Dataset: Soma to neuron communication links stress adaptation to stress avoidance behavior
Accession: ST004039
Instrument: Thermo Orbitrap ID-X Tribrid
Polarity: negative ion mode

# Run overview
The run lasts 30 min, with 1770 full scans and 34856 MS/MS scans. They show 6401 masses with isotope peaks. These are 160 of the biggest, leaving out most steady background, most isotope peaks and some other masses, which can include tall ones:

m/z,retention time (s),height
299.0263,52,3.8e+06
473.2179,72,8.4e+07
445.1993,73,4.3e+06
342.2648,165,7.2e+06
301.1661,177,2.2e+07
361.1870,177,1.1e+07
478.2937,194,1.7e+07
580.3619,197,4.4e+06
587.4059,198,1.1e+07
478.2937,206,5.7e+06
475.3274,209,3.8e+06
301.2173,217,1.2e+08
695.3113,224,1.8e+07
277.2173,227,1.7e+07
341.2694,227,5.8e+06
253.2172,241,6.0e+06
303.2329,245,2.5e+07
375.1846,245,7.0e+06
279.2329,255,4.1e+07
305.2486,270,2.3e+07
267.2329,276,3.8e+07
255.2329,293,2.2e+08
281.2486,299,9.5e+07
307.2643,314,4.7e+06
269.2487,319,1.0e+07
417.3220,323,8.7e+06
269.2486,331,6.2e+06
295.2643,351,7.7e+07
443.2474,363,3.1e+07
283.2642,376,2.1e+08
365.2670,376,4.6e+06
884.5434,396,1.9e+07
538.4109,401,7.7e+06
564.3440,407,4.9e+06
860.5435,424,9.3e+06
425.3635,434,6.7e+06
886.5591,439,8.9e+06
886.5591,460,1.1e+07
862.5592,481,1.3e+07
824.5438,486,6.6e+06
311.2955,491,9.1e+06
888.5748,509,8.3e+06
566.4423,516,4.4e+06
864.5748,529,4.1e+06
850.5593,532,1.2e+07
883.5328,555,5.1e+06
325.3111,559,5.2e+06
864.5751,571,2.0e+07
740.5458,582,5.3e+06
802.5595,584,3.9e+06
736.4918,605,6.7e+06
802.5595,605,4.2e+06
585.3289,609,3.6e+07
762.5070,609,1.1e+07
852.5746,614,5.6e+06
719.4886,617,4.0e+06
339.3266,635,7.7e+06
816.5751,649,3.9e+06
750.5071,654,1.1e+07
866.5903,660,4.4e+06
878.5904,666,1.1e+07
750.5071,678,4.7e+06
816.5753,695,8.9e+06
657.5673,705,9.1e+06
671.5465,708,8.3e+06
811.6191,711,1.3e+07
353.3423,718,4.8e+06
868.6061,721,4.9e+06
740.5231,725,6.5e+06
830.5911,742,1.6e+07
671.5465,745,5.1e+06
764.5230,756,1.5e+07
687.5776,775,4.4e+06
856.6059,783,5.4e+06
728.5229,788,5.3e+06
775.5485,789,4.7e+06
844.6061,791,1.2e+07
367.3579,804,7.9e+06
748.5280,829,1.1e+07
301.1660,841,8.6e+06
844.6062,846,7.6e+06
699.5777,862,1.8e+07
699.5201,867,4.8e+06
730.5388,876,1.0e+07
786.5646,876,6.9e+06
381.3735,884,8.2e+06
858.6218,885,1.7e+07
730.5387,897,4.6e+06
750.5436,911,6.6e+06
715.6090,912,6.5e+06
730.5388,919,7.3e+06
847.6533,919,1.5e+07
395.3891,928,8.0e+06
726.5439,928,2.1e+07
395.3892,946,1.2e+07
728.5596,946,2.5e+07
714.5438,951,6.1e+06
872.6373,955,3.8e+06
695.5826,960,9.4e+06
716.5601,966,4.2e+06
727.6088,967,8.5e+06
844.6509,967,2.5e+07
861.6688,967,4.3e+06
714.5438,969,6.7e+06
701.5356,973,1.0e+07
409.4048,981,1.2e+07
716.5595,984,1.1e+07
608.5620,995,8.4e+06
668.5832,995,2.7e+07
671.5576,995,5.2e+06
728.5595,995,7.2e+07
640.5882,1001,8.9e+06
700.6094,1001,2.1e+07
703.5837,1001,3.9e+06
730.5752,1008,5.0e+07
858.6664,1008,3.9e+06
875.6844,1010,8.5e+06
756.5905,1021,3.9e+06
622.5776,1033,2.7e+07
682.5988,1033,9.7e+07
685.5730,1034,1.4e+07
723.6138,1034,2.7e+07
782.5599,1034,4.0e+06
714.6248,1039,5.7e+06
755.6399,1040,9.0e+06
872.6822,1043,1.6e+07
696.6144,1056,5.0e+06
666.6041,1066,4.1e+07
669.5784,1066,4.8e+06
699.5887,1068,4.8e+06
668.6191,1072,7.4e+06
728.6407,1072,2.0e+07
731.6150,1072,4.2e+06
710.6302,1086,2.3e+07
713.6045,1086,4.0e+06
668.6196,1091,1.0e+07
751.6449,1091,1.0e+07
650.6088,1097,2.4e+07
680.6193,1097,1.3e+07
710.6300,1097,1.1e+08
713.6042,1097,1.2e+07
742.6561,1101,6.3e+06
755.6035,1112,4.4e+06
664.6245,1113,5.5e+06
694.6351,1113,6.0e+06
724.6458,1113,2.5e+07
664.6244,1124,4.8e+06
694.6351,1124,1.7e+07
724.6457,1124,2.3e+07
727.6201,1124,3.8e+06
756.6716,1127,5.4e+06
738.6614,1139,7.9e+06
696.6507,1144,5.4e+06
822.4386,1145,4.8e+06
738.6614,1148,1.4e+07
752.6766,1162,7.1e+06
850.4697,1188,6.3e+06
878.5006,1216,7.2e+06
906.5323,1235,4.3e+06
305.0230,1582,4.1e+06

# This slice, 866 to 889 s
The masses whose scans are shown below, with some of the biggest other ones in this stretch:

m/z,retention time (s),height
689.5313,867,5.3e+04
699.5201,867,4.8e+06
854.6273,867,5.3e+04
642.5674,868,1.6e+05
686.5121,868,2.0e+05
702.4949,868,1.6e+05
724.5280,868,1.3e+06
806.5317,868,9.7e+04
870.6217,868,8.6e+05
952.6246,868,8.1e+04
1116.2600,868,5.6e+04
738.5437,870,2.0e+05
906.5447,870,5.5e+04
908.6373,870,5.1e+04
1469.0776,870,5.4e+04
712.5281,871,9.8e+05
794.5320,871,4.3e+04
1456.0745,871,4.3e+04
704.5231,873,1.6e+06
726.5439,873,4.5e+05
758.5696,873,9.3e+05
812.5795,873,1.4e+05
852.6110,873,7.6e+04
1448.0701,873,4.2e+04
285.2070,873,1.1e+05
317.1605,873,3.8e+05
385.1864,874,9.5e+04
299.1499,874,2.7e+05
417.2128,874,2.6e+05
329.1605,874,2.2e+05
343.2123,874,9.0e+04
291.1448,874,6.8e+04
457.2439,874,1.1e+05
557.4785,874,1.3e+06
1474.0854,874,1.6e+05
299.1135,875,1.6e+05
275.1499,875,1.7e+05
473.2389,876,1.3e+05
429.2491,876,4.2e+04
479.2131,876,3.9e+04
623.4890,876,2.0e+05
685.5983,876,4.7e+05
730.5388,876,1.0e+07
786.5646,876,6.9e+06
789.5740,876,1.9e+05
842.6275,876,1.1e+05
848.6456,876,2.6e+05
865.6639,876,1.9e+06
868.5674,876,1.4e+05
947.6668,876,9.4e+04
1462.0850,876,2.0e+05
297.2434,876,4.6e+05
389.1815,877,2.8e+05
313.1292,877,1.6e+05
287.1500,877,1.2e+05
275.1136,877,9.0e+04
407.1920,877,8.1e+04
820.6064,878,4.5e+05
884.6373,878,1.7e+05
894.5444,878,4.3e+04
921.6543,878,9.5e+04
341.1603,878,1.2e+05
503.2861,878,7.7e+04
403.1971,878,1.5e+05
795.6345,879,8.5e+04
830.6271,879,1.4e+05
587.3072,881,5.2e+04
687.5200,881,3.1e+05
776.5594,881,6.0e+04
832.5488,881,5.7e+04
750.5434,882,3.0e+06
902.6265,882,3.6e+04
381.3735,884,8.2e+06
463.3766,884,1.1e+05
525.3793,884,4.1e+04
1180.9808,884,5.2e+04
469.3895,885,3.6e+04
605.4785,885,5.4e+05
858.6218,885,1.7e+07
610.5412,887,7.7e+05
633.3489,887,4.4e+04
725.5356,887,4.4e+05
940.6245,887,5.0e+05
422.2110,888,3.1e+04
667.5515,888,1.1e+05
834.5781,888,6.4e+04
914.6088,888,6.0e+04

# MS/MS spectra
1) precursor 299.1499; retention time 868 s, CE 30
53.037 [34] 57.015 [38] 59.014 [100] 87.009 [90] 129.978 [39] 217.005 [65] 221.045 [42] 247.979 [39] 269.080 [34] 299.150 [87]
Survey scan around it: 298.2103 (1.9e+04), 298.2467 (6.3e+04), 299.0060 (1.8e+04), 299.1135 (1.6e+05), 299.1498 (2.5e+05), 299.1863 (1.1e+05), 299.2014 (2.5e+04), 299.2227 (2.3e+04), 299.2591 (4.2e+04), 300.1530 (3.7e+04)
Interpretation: Best ion formula, uncertain: C15H23O6-. This scan alone may not settle the call. The spectrum may be mixed.

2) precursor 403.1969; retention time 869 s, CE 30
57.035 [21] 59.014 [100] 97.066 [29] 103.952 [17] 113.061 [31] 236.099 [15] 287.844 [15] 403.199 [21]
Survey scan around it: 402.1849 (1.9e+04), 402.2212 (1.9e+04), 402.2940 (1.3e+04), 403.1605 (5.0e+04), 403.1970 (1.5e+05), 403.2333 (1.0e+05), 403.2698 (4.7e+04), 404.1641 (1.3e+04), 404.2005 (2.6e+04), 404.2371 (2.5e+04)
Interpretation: Composition C19H31O9-; not identified further. (p = 0.99)

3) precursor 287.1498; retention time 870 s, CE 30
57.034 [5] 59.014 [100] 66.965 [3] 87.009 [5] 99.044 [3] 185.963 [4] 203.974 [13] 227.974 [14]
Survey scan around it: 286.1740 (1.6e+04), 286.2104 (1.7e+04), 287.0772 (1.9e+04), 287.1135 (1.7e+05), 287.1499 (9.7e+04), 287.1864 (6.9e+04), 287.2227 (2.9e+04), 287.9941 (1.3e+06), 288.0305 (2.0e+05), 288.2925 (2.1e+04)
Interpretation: Best ion formula, uncertain: C14H23O6-. (p = 0.57) The spectrum may be mixed.

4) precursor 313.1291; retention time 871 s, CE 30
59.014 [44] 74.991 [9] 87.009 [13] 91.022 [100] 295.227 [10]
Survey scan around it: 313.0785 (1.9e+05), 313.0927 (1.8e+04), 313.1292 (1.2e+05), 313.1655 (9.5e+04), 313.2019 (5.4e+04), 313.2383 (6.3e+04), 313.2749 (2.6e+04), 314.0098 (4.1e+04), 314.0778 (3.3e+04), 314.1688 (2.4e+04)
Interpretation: Best ion formula, uncertain: C15H21O7-. This scan alone may not settle the call. Some main peaks are unassigned, so the spectrum may be mixed. The spectrum may be mixed.

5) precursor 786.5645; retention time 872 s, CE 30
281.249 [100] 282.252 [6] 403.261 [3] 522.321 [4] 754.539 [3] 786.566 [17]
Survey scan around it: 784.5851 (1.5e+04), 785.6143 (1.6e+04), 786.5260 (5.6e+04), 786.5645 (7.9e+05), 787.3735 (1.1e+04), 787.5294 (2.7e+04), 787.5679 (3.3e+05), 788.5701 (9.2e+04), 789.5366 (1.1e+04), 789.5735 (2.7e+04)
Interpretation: [M-H]- of C43H82NO9P; a weak lead is CCCCCCCCCCCC=CCCCCC(=O)OCC(COP(=O)(O)OCCNC(=O)CCCCCCCCCCC)OC(=O)CCCCCCC or something close to it. (p = 0.51) Class: Glycerophospholipids.

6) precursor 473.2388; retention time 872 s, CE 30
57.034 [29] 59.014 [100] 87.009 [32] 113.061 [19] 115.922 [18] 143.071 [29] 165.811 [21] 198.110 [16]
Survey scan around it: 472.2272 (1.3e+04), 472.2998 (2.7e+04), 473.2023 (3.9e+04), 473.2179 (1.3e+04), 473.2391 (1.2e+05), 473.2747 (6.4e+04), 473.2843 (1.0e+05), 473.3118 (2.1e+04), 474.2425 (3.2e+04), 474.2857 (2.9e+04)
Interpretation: Best ion formula, uncertain: C23H37O10-. Another ion of the same compound would help confirm this. (p = 0.82) The spectrum may be mixed.

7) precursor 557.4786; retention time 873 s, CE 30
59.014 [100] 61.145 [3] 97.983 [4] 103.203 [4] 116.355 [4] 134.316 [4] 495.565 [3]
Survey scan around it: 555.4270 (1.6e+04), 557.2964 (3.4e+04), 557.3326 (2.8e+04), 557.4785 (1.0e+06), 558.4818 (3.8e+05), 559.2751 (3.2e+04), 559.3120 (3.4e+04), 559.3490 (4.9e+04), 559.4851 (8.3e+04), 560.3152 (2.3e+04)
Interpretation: Best ion formula, uncertain: C33H65O6-. (p = 0.66)

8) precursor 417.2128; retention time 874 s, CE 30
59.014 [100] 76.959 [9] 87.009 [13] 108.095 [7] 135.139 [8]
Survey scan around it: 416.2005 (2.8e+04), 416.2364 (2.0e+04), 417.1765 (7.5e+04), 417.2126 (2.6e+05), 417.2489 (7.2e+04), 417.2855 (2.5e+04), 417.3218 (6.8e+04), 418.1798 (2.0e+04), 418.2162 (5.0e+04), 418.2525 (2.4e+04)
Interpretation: Composition C20H33O9-; not identified further. This scan alone may not settle the call. (p = 0.94)

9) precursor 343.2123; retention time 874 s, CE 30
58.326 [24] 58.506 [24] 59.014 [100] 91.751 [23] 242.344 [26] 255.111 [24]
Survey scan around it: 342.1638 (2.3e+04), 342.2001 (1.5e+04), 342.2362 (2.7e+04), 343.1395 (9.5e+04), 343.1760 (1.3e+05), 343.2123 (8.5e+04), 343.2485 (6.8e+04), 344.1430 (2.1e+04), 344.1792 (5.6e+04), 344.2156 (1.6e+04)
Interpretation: Composition C18H31O6-; not identified further. This scan alone may not settle the call. The spectrum may be mixed.

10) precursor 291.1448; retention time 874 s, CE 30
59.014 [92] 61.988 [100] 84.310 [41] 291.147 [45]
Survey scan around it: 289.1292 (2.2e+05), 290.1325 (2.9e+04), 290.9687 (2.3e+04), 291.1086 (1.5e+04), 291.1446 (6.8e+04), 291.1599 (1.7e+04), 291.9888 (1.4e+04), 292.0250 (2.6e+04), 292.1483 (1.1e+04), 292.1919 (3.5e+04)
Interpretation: Composition C13H23O7-; not identified further. Another ion of the same compound would help confirm this. Some main peaks are unassigned, so the spectrum may be mixed.

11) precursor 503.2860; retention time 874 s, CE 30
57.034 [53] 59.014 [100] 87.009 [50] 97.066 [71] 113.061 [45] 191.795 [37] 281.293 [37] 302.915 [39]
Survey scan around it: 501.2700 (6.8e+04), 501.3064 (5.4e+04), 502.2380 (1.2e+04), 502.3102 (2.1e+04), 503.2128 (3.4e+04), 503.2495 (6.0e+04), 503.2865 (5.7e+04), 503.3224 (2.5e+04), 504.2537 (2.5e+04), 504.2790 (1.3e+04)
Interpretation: Best ion formula, uncertain: C25H43O10-. Another ion of the same compound would help confirm this. (p = 0.52) The spectrum may be mixed.

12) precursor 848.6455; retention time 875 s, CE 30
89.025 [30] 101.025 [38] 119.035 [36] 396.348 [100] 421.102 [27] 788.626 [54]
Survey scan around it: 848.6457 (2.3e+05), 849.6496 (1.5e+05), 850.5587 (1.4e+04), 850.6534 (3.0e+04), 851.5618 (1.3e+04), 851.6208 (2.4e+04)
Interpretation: Losses from the precursor: C2H4O2 to 788.626. Likely the lipid HexCer 39:0;O4 (C45H89NO10, [M+HCOO]-). (p = 0.75)

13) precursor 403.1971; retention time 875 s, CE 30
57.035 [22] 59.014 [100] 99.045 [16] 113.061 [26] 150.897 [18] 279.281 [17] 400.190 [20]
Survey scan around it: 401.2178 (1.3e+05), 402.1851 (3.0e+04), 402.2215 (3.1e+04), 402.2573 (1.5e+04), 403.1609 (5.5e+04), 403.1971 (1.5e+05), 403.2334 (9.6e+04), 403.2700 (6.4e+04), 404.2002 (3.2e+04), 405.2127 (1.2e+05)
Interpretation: Best ion formula, uncertain: C19H31O9-. (p = 0.88) The spectrum may be mixed.

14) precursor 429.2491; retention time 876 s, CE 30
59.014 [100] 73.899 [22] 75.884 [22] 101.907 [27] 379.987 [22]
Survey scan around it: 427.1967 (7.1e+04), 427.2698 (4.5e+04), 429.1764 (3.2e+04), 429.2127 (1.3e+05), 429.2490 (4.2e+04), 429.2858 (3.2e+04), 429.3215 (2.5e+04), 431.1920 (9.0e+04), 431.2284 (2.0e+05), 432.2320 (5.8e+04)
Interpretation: Best ion formula, uncertain: C22H37O8-. (p = 0.77) The spectrum may be mixed.

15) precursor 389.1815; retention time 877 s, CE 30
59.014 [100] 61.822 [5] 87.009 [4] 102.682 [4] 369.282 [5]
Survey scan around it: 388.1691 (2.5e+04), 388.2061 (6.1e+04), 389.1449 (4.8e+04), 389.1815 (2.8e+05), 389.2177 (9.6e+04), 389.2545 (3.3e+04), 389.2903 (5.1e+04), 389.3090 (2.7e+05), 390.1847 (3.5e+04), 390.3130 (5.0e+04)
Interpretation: Best ion formula, uncertain: C18H29O9-. (p = 0.67) The spectrum may be mixed.

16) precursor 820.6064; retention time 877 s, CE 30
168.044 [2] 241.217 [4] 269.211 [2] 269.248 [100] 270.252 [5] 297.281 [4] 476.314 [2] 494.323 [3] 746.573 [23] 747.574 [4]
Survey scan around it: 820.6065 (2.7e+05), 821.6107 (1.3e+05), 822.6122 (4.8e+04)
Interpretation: The fragments point to phosphatidylcholine: PC 17:0_17:0, C42H84NO8P, [M+CH3COO]-. The spectrum gives chain length, not branching or attachment site.

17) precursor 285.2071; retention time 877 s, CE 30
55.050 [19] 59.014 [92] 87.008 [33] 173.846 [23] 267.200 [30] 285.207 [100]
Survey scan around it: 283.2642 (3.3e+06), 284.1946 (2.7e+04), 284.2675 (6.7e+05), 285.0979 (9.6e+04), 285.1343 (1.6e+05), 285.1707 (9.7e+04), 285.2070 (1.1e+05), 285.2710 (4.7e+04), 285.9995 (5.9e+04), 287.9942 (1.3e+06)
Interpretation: Ion C16H29O4-, likely [M-H]- of C16H30O4; structure open. (p = 0.70) The spectrum may be mixed.

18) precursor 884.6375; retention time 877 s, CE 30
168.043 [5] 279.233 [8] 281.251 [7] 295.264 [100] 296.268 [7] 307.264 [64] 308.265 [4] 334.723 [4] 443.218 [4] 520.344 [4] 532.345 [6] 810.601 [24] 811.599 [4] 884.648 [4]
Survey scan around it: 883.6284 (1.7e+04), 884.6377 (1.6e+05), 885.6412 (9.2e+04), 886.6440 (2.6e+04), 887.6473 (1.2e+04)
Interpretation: PC 19:1_20:2, C47H88NO8P, [M+CH3COO]-; phosphatidylcholine by its class-specific fragments. Chain lengths come from the fragments; sn-positions and double-bond positions are open.

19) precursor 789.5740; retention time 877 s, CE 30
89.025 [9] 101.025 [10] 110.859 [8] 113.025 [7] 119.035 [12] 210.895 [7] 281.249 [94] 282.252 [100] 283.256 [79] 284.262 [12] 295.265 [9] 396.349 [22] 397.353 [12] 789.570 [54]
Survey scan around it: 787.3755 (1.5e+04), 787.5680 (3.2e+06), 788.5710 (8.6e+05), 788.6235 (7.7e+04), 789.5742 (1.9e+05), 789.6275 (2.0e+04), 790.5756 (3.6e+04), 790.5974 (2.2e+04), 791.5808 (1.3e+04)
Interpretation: No formula scored well. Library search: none.

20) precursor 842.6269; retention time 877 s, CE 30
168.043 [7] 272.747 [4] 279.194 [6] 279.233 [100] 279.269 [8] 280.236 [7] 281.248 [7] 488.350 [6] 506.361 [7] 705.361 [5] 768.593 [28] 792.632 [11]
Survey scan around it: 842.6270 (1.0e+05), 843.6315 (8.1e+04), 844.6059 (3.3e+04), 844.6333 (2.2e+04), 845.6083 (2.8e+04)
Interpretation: Ion C47H89NO9P-, likely [M+CH3COO]- of C45H86NO7P; structure open. (p = 0.71) Class: Glycerophospholipids.

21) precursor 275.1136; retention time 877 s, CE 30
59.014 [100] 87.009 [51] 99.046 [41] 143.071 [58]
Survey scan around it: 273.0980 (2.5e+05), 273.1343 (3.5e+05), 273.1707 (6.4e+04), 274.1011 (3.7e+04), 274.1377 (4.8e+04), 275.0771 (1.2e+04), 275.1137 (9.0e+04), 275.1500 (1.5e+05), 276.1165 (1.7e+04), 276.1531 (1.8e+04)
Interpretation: Losses from the precursor: C5H8O4 to 143.071. Best ion formula, uncertain: C12H19O7-. This scan alone may not settle the call. (p = 0.83) The spectrum may be mixed.

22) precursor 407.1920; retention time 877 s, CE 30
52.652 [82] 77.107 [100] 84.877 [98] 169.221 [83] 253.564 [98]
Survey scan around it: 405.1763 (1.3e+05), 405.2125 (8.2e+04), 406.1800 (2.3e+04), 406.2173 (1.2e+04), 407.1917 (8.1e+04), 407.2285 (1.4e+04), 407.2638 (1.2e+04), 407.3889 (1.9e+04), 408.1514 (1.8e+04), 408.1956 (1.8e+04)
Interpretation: Best ion formula, uncertain: C18H31O10-. This scan alone may not settle the call. Some main peaks are unassigned, so the spectrum may be mixed.

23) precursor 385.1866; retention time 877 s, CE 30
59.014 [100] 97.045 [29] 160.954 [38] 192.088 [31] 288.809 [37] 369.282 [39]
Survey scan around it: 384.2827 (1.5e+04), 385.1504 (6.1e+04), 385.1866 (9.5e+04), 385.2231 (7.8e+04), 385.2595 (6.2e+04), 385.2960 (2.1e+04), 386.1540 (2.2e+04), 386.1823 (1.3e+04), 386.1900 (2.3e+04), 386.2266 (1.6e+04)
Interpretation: Best ion formula, uncertain: C19H29O8-. This scan alone may not settle the call. Some main peaks are unassigned, so the spectrum may be mixed. The spectrum may be mixed.

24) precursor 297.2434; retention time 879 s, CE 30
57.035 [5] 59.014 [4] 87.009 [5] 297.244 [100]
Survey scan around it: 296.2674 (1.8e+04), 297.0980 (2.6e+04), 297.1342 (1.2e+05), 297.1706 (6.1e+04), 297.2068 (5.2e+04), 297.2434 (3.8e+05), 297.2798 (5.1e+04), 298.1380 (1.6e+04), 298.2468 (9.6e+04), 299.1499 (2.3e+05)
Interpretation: Ion C18H33O3-, likely [M-H]- of C18H34O3; structure open. (p = 0.74)

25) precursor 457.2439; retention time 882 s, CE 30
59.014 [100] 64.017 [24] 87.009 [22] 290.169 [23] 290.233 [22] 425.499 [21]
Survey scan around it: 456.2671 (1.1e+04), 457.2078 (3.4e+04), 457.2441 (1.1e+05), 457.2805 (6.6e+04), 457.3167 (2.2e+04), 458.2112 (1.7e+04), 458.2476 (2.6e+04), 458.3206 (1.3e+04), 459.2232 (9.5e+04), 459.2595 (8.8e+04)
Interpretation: Best ion formula, uncertain: C23H37O9-. (p = 0.65) The spectrum may be mixed.

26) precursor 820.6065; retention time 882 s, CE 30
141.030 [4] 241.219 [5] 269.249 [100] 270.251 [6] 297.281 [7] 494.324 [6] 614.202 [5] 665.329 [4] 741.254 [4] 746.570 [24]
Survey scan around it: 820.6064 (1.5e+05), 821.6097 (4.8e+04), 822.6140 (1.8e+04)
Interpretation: The fragments point to phosphatidylcholine: PC 17:0_17:0, C42H84NO8P, [M+CH3COO]-.

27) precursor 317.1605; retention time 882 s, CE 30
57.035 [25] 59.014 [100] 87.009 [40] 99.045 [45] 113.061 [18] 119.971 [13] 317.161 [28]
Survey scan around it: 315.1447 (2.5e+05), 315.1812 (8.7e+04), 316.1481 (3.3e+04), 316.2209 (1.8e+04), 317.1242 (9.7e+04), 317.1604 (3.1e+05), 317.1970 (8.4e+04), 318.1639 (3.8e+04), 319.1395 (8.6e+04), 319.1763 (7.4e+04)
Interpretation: Composition C15H25O7-; not identified further. (p = 0.92)

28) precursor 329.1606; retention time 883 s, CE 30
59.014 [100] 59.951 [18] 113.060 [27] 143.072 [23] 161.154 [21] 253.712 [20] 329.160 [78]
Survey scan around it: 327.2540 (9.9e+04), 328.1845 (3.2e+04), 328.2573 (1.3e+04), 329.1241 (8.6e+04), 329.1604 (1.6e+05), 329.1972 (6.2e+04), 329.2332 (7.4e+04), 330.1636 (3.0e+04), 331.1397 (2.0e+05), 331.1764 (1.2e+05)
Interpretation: Composition C16H25O7-; not identified further. (p = 0.96)

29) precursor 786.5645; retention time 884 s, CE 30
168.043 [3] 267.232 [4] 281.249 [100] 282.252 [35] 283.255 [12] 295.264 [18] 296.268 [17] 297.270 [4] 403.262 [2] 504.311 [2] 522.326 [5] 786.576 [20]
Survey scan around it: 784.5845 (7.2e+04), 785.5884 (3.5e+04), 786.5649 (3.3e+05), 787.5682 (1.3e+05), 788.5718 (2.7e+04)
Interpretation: Composition C43H81NO9P-; not identified further. (p = 0.92) Class: Glycerophospholipids. Another ion of the same compound would help confirm this.

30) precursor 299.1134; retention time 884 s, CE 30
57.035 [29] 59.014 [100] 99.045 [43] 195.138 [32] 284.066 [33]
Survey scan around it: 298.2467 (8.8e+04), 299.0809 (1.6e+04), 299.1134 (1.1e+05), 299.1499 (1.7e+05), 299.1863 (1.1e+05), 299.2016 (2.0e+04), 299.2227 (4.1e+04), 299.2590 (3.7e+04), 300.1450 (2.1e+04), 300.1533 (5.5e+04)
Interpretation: Composition C14H19O7-; not identified further. (p = 0.98)

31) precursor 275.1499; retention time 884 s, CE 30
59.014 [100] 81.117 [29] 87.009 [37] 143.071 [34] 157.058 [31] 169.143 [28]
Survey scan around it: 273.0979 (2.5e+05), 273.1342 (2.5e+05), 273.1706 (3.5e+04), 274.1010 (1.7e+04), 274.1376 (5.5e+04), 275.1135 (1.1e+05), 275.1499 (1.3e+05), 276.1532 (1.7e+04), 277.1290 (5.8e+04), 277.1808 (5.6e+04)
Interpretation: Composition C13H23O6-; not identified further. (p = 0.98)

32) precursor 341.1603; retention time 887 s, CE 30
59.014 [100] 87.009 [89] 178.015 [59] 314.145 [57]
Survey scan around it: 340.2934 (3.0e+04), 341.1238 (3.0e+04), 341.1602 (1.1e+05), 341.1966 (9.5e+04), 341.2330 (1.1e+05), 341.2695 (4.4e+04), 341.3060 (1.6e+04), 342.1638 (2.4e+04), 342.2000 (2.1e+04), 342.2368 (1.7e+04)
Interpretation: Best ion formula, uncertain: C17H25O7-. (p = 0.88) The spectrum may be mixed.

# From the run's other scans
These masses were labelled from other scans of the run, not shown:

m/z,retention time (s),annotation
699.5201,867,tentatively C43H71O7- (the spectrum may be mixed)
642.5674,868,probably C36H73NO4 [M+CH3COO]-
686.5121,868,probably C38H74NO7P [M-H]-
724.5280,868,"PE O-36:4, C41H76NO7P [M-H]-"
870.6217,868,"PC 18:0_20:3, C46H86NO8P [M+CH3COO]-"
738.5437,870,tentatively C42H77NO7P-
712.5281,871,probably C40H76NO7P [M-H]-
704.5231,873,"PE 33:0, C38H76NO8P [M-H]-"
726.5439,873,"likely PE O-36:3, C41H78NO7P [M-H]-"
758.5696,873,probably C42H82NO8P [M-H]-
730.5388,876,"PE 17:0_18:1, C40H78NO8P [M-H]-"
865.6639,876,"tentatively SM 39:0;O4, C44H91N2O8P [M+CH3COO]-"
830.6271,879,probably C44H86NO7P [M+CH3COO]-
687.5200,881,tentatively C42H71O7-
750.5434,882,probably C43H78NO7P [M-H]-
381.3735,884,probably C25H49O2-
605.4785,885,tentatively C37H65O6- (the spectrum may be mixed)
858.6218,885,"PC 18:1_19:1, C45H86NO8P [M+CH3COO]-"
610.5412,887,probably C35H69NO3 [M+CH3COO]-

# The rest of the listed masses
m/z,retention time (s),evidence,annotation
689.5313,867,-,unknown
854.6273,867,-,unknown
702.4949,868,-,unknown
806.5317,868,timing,probably [M-H+CH3COONa]- of the molecule that gives 724.5280 (PE O-36:4)
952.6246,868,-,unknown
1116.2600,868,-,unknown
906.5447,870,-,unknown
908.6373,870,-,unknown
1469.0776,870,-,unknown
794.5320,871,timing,probably [M-H+HCOONa]- of the molecule that gives 726.5439 (likely PE O-36:3)
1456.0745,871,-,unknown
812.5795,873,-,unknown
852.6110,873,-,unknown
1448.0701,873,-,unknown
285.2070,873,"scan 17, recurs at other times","probably C16H30O4 [M-H]- (the spectrum may be mixed) (perhaps background, or a peak's tail)"
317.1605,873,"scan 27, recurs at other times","C15H25O7- (perhaps background, or a peak's tail)"
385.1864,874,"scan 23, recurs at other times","tentatively C19H29O8- (the spectrum may be mixed) (perhaps background, or a peak's tail)"
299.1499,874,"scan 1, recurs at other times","tentatively C15H23O6- (the spectrum may be mixed) (perhaps background, or a peak's tail)"
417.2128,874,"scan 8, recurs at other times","probably C20H33O9- (perhaps background, or a peak's tail)"
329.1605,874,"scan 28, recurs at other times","C16H25O7- (perhaps background, or a peak's tail)"
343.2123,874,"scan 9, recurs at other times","probably C18H31O6- (the spectrum may be mixed) (perhaps background, or a peak's tail)"
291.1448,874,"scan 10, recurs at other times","probably C13H23O7- (the spectrum may be mixed) (perhaps background, or a peak's tail)"
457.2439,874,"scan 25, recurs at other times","tentatively C23H37O9- (the spectrum may be mixed) (perhaps background, or a peak's tail)"
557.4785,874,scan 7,tentatively C33H65O6-
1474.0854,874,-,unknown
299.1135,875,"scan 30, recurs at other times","C14H19O7- (perhaps background, or a peak's tail)"
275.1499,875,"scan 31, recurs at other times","C13H23O6- (perhaps background, or a peak's tail)"
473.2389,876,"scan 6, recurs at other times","tentatively C23H37O10- (the spectrum may be mixed) (perhaps background, or a peak's tail)"
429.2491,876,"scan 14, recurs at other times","tentatively C22H37O8- (the spectrum may be mixed) (perhaps background, or a peak's tail)"
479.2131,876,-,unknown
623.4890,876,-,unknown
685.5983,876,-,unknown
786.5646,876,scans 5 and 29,"tentatively CCCCCCCCCCCC=CCCCCC(=O)OCC(COP(=O)(O)OCCNC(=O)CCCCCCCCCCC)OC(=O)CCCCCCC or an isomer, C43H82NO9P [M-H]-"
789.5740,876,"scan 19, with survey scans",probably an isotope peak of 786.5646
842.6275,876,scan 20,probably C45H86NO7P [M+CH3COO]-
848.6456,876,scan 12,"likely HexCer 39:0;O4, C45H89NO10 [M+HCOO]-"
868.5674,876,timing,probably [M-H+CH3COONa]- of the molecule that gives 786.5646 (C43H82NO9P)
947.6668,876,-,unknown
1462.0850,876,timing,probably [2M-H]- of the molecule that gives 730.5388 (PE 17:0_18:1)
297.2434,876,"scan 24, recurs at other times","probably C18H34O3 [M-H]- (perhaps background, or a peak's tail)"
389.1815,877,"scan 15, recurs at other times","tentatively C18H29O9- (the spectrum may be mixed) (perhaps background, or a peak's tail)"
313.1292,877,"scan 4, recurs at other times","tentatively C15H21O7- (the spectrum may be mixed) (perhaps background, or a peak's tail)"
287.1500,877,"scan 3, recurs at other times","tentatively C14H23O6- (the spectrum may be mixed) (perhaps background, or a peak's tail)"
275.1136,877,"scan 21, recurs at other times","tentatively C12H19O7- (the spectrum may be mixed) (perhaps background, or a peak's tail)"
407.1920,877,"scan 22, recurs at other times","tentatively C18H31O10- (the spectrum may be mixed) (perhaps background, or a peak's tail)"
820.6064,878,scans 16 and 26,"PC 17:0_17:0, C42H84NO8P [M+CH3COO]-"
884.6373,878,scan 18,"PC 19:1_20:2, C47H88NO8P [M+CH3COO]-"
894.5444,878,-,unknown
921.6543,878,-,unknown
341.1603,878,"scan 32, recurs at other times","tentatively C17H25O7- (the spectrum may be mixed) (perhaps background, or a peak's tail)"
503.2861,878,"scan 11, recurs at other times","tentatively C25H43O10- (the spectrum may be mixed) (perhaps background, or a peak's tail)"
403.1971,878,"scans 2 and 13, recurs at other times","C19H31O9- (perhaps background, or a peak's tail)"
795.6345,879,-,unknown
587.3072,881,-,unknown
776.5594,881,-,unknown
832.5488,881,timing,probably [M-H+CH3COONa]- of the molecule that gives 750.5434 (C43H78NO7P)
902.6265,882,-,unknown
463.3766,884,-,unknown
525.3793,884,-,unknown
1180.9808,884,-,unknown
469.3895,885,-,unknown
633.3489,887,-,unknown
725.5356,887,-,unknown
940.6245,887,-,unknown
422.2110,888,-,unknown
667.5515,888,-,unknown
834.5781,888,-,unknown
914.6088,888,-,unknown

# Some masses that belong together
- At 868 s, 2 masses probably come from one molecule, PE O-36:4 (C41H76NO7P): 724.5280 [M-H]- and 806.5317 [M-H+CH3COONa]-.
- At 873 s, 2 masses probably come from one molecule, likely PE O-36:3 (C41H78NO7P): 726.5439 [M-H]- and 794.5320 [M-H+HCOONa]-.
- At 876 s, 2 masses probably come from one molecule, PE 17:0_18:1 (C40H78NO8P): 730.5388 [M-H]- and 1462.0850 [2M-H]-.
- At 876 s, 2 masses probably come from one molecule, tentatively CCCCCCCCCCCC=CCCCCC(=O)OCC(COP(=O)(O)OCCNC(=O)CCCCCCCCCCC)OC(=O)CCCCCCC or an isomer (C43H82NO9P): 786.5646 [M-H]- and 868.5674 [M-H+CH3COONa]-.
- At 882 s, 2 masses probably come from one molecule, C43H78NO7P: 750.5434 [M-H]- and 832.5488 [M-H+CH3COONa]-.